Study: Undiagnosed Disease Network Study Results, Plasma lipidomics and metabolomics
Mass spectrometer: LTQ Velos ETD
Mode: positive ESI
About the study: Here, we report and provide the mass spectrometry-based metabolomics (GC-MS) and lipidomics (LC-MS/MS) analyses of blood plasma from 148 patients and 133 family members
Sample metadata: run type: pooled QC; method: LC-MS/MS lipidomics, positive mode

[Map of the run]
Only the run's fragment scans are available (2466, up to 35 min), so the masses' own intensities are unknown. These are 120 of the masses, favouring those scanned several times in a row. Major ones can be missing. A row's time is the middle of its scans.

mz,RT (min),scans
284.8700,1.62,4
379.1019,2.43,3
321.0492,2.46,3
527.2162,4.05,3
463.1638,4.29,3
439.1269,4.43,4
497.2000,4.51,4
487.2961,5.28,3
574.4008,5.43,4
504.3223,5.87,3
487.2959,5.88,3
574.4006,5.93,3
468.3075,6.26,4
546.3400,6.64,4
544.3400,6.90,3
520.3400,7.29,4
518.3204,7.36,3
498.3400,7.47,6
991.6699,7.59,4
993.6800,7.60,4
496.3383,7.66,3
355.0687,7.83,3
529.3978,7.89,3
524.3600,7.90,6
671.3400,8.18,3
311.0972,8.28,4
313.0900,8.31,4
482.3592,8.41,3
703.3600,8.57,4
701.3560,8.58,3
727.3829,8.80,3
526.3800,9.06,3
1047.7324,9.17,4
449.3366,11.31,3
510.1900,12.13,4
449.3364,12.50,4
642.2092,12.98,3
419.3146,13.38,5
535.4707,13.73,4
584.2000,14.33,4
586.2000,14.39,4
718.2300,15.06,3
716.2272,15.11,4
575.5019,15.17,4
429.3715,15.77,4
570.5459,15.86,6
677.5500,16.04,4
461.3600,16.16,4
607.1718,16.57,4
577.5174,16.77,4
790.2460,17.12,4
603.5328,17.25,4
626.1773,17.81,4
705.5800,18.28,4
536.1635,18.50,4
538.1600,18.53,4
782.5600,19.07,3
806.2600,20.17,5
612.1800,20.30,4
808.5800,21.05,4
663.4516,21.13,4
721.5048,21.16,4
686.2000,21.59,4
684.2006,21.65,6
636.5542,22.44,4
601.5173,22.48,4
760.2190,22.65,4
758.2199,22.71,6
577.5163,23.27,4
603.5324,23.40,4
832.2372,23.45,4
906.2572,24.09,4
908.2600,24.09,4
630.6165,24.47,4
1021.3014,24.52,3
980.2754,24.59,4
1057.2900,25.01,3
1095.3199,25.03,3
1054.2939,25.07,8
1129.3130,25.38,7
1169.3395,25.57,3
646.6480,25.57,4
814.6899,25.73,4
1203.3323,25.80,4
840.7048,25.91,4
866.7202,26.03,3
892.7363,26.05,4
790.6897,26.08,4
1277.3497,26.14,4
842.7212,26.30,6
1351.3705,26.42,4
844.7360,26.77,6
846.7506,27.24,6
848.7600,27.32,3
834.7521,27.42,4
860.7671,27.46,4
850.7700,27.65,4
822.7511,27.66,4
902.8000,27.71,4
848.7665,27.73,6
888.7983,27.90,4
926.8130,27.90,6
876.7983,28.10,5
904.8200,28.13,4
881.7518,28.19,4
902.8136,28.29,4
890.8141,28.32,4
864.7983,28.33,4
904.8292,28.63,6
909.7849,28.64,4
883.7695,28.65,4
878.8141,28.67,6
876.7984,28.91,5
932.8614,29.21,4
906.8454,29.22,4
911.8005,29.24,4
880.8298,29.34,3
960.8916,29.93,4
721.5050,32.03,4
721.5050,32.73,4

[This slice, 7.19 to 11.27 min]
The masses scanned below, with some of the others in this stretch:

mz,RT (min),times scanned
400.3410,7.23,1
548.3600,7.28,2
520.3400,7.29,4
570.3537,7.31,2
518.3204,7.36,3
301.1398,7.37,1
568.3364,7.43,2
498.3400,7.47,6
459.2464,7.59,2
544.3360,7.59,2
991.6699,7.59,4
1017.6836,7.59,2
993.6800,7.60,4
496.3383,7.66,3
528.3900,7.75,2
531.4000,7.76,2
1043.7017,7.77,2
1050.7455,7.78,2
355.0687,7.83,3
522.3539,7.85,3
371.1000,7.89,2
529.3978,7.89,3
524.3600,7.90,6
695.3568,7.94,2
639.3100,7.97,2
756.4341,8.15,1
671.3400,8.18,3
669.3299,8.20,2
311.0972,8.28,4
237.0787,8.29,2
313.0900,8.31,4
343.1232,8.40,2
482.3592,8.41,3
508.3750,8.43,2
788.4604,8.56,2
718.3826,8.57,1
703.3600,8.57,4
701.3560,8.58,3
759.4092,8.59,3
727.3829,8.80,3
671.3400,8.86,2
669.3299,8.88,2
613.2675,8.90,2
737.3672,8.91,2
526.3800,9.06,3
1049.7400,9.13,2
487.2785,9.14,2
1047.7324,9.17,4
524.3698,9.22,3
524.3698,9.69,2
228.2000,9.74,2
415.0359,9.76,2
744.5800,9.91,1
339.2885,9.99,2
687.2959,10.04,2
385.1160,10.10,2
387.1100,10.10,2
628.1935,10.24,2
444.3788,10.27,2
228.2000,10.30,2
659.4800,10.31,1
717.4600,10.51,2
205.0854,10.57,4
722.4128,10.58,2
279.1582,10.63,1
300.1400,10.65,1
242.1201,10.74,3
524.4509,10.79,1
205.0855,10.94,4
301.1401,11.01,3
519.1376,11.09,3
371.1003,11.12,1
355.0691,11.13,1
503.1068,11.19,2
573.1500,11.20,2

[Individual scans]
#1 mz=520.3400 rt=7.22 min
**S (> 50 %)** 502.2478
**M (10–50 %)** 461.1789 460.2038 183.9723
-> The ion is C26H51NO7P+. This scan alone may not settle the call. Much of the strong signal is not assigned to this ion.

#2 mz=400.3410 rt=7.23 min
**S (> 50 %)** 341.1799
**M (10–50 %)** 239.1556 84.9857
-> Ion formula probably C23H46NO4+. Much of the strong signal is not assigned to this ion.

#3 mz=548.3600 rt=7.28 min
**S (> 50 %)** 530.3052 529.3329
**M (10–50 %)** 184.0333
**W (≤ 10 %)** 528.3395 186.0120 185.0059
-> Ion formula probably C28H53NO7P+. The selected precursor is its M+2 isotope peak.

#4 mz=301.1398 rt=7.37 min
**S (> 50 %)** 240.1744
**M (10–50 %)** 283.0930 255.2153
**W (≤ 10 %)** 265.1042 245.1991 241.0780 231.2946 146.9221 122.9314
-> The ion is C16H22NaO4+. Another ion of the same compound would help confirm this.

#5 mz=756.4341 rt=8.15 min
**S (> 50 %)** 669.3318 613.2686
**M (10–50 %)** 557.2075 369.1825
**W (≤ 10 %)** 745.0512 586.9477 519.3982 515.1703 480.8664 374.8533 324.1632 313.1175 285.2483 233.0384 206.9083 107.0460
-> Ranked ion formulas (unconfirmed): C48H58N3O5+ 0.09.

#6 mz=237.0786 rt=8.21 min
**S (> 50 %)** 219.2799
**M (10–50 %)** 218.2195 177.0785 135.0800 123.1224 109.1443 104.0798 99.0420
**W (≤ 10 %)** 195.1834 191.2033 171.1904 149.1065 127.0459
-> By mass alone: 149.1065 C9H13N2+, 135.0800 C9H11O+.

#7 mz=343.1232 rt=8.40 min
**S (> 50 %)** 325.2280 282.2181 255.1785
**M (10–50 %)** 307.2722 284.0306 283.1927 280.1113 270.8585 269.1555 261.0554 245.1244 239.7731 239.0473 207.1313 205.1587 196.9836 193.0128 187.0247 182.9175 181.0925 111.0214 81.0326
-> No confident match or formula.

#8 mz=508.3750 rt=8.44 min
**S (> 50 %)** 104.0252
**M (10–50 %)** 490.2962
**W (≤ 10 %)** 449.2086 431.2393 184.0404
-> Ion formula probably C26H55NO6P+. This scan alone may not settle the call. Estimated probability 0.73.

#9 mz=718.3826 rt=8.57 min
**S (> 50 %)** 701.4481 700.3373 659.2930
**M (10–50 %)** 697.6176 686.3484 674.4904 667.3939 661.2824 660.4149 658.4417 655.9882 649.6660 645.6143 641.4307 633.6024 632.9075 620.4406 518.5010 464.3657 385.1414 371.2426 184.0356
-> Ion formula probably C35H62NO10P2+. Another ion of the same compound would help confirm this. Much of the strong signal is not assigned to this ion.

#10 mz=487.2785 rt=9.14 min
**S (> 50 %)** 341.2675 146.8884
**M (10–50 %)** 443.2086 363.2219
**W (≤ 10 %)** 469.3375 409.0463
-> Ion formula probably C23H45NaO7P+. This scan alone may not settle the call.

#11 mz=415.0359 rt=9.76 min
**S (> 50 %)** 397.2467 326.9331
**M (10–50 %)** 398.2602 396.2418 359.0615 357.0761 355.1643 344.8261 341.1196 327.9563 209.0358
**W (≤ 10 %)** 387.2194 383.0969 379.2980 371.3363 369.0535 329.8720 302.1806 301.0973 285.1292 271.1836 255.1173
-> Reads as inorganic or metal-containing ion. This scan alone may not settle the call. Estimated probability 0.70.

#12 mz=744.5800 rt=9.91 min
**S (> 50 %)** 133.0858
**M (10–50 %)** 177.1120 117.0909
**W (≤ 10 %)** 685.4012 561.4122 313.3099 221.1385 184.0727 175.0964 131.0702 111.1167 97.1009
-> Tentatively CCCCCCCCCCCCCCCCOCCOCCOCCOCCOCCOCCOCCOCCOCCOCCOCCO or a related isomer (C38H78O12, [M+NH4]+). Estimated probability 0.62. Class: Organooxygen compounds.
Fragment ions: 97.1009 C7H13+ | 111.1167 C8H15+ | 117.0909 C6H13O2+ | 131.0702 C6H11O3+ | 133.0858 C6H13O3+ | 177.1120 C8H17O4+ | 221.1385 C10H21O5+ | 313.3099 C20H41O2+

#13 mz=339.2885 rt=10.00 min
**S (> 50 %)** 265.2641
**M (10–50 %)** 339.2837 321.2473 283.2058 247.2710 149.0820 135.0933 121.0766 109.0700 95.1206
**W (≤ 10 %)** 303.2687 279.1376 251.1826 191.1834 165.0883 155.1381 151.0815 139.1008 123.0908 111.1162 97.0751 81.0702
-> The ion is C21H39O3+. This scan alone may not settle the call. Much of the strong signal is not assigned to this ion.

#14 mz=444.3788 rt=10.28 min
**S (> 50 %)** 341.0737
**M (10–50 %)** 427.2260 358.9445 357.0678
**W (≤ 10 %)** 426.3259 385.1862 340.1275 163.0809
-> Reads as siloxane background ion. This scan alone may not settle the call. Estimated probability 0.93.

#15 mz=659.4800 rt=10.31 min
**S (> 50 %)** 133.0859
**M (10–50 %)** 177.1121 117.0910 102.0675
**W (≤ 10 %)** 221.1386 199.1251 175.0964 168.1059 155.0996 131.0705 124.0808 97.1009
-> By mass alone: 133.0859 C6H13O3+, 117.0910 C6H13O2+.

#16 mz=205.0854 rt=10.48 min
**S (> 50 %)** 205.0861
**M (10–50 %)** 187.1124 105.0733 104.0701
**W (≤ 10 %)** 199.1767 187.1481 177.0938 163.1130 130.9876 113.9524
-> Ion formula probably C12H13O3+. This scan alone may not settle the call.

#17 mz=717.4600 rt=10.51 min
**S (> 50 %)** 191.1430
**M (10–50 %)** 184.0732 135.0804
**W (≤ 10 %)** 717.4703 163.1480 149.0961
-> Likely Antioxidant TH-1790, Cc1cc(C(C)(C)C)c(O)c(C)c1Cn1c(=O)n(Cc2c(C)cc(C(C)(C)C)c(O)c2C)c(=O)n(Cc2c(C)cc(C(C)(C)C)c(O)c2C)c1=O (C42H57N3O6, [M+NH4]+). Estimated probability 0.82.
Candidates for C42H57N3O6 [M+NH4]+, with the chance of each: Antioxidant TH-1790, Cc1cc(C(C)(C)C)c(O)c(C)c1Cn1c(=O)n(Cc2c(C)cc(C(C)(C)C)c(O)c2C)c(=O)n(Cc2c(C)cc(C(C)(C)C)c(O)c2C)c1=O 82% | none of these 18%
Fragment ions: 135.0804 C9H11O+ | 149.0961 C10H13O+ | 191.1430 C13H19O+ from *Cc1c(C)cc(C(C)(C)C)c(O)c1C

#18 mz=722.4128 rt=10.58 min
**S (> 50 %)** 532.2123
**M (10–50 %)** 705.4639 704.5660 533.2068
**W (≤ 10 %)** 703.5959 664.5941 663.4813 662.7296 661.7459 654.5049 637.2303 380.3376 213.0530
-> Appears at about the same time as scan 17, and together they fit one molecule, C42H57N3O6, as [M+NH4]+ there and [M+Na]+ here. That would make the ion C42H57N3NaO6+.

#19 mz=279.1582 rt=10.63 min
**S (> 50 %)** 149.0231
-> Tentatively Dibutyl phthalate, CCCCOC(=O)c1ccccc1C(=O)OCCCC or a related isomer (C16H22O4, [M+H]+). Estimated probability 0.52. Class: Benzene and substituted derivatives.
Fragment ions: 149.0231 C8H5O3+ (C8H18O lost)

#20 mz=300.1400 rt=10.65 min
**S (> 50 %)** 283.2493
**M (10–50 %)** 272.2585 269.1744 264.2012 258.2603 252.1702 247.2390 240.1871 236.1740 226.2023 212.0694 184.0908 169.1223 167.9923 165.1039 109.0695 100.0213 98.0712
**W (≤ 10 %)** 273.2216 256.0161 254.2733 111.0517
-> By mass alone: 169.1223 C10H17O2+, 98.0712 C4H8N3+.

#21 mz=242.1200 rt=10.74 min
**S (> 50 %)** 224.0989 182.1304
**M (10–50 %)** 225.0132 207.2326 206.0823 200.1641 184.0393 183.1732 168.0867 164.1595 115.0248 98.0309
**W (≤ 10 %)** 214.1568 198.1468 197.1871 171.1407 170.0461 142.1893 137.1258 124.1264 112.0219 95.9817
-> Ion formula probably C12H20NO2S+. This scan alone may not settle the call. Much of the strong signal is not assigned to this ion.

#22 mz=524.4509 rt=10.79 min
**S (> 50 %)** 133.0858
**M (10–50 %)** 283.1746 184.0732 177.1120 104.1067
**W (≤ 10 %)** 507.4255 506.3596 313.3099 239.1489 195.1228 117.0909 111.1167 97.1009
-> By mass alone: 133.0858 C6H13O3+, 104.1067 C5H14NO+, 97.1009 C7H13+. Ranked ion formulas (unconfirmed): C32H59N3NaO+ 0.36.

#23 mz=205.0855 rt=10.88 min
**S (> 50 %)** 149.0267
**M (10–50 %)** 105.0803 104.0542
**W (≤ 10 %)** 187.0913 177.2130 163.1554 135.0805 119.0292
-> Ion formula probably C12H13O3+. This scan alone may not settle the call. Much of the strong signal is not assigned to this ion.

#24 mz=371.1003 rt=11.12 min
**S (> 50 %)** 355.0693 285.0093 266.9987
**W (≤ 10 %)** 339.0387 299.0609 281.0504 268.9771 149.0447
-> Reads as siloxane background ion. This scan alone may not settle the call. Estimated probability 0.93.

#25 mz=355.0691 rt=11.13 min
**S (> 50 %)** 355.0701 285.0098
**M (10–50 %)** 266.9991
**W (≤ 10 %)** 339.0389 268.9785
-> Reads as siloxane background ion. Estimated probability 0.95.

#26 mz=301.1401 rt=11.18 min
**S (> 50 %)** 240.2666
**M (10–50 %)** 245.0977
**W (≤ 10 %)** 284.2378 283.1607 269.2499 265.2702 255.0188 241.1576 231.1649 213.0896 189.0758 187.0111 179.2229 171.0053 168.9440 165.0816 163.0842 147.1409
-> The ion is C16H22NaO4+. Another ion of the same compound would help confirm this.

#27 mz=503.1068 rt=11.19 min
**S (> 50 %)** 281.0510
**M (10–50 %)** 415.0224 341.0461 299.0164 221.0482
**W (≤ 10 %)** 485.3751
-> Ion formula probably C19H22Cl2N8NaO3+. This scan alone may not settle the call. Estimated probability 0.70.

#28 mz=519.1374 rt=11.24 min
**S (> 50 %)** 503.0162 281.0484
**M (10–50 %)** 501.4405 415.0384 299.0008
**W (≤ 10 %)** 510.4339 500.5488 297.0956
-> Reads as siloxane background ion. This scan alone may not settle the call. Estimated probability 0.93.

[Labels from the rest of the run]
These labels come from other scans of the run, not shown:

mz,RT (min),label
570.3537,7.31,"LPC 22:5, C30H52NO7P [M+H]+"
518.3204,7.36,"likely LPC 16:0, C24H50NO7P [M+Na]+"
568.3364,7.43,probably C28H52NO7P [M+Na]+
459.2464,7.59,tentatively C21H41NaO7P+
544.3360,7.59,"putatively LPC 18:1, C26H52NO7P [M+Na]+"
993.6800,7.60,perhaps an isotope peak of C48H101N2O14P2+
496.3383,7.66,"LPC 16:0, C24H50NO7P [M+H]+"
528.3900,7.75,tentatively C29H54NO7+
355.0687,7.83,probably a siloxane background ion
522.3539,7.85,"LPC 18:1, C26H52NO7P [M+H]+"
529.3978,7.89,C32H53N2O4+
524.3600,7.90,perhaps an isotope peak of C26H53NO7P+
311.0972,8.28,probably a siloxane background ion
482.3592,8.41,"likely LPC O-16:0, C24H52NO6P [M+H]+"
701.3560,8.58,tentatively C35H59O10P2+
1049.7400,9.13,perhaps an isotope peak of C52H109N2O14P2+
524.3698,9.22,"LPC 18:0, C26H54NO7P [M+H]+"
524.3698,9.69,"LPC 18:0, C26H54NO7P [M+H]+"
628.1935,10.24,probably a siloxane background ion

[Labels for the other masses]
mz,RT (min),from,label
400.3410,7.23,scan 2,tentatively C23H46NO4+ (the spectrum may be mixed)
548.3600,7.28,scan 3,perhaps an isotope peak of C28H53NO7P+
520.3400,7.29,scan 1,probably C26H51NO7P+ (the spectrum may be mixed)
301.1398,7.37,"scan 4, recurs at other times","probably C16H22NaO4+ (perhaps background, or a peak's tail)"
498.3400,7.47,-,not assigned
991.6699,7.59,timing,probably [2M+H]+ of the molecule that gives 496.3383 (LPC 16:0)
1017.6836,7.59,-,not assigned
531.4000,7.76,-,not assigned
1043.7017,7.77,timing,probably [2M+H]+ of the molecule that gives 522.3539 (LPC 18:1)
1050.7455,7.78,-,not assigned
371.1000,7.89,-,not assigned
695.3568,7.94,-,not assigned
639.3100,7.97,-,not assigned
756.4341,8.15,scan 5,not assigned
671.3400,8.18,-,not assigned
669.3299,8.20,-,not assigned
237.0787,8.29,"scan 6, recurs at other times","not assigned (perhaps background, or a peak's tail)"
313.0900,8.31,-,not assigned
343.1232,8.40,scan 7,not assigned
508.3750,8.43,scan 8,tentatively C26H55NO6P+
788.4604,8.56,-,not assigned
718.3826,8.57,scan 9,tentatively C35H62NO10P2+ (the spectrum may be mixed)
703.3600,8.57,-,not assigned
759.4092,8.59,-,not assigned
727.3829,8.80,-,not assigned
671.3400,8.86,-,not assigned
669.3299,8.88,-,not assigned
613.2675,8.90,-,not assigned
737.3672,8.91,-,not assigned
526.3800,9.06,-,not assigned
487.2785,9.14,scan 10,tentatively C23H45NaO7P+
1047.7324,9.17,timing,probably [2M+H]+ of the molecule that gives 524.3698 (LPC 18:0)
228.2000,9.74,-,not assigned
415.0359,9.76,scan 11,probably an inorganic or metal-containing ion
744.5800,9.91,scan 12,"tentatively CCCCCCCCCCCCCCCCOCCOCCOCCOCCOCCOCCOCCOCCOCCOCCOCCO or an isomer, C38H78O12 [M+NH4]+, usually a lab contaminant"
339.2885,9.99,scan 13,probably C21H39O3+ (the spectrum may be mixed)
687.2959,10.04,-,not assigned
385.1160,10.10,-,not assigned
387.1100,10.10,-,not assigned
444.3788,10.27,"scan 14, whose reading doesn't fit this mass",not assigned
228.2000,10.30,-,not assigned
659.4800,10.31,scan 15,not assigned
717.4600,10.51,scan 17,"likely Antioxidant TH-1790, C42H57N3O6 [M+NH4]+, usually a lab contaminant"
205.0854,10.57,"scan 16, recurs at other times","tentatively C12H13O3+ (perhaps background, or a peak's tail)"
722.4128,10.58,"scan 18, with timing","probably [M+Na]+ of the molecule that gives 717.4600 (likely Antioxidant TH-1790), usually a lab contaminant"
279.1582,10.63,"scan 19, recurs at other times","tentatively Dibutyl phthalate or an isomer, C16H22O4 [M+H]+, usually a lab contaminant (perhaps background, or a peak's tail)"
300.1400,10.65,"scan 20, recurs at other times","not assigned (perhaps background, or a peak's tail)"
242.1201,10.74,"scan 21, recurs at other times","tentatively C12H20NO2S+ (the spectrum may be mixed) (perhaps background, or a peak's tail)"
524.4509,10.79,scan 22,not assigned
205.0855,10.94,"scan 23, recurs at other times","tentatively C12H13O3+ (the spectrum may be mixed) (perhaps background, or a peak's tail)"
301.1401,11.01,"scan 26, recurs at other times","probably C16H22NaO4+ (perhaps background, or a peak's tail)"
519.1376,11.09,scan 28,probably a siloxane background ion
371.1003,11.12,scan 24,probably a siloxane background ion
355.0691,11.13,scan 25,probably a siloxane background ion
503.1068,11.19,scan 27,tentatively C19H22Cl2N8NaO3+
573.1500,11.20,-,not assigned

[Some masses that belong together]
- At 7.66 min, 2 masses probably come from one molecule, LPC 16:0 (C24H50NO7P): 496.3383 [M+H]+ and 991.6699 [2M+H]+.
- At 7.85 min, 2 masses probably come from one molecule, LPC 18:1 (C26H52NO7P): 522.3539 [M+H]+ and 1043.7017 [2M+H]+.
- At 9.22 min, 2 masses probably come from one molecule, LPC 18:0 (C26H54NO7P): 524.3698 [M+H]+ and 1047.7324 [2M+H]+.
- At 10.51 min, 2 masses probably come from one molecule, likely Antioxidant TH-1790 (C42H57N3O6), usually a lab contaminant: 717.4600 [M+NH4]+ and 722.4128 [M+Na]+.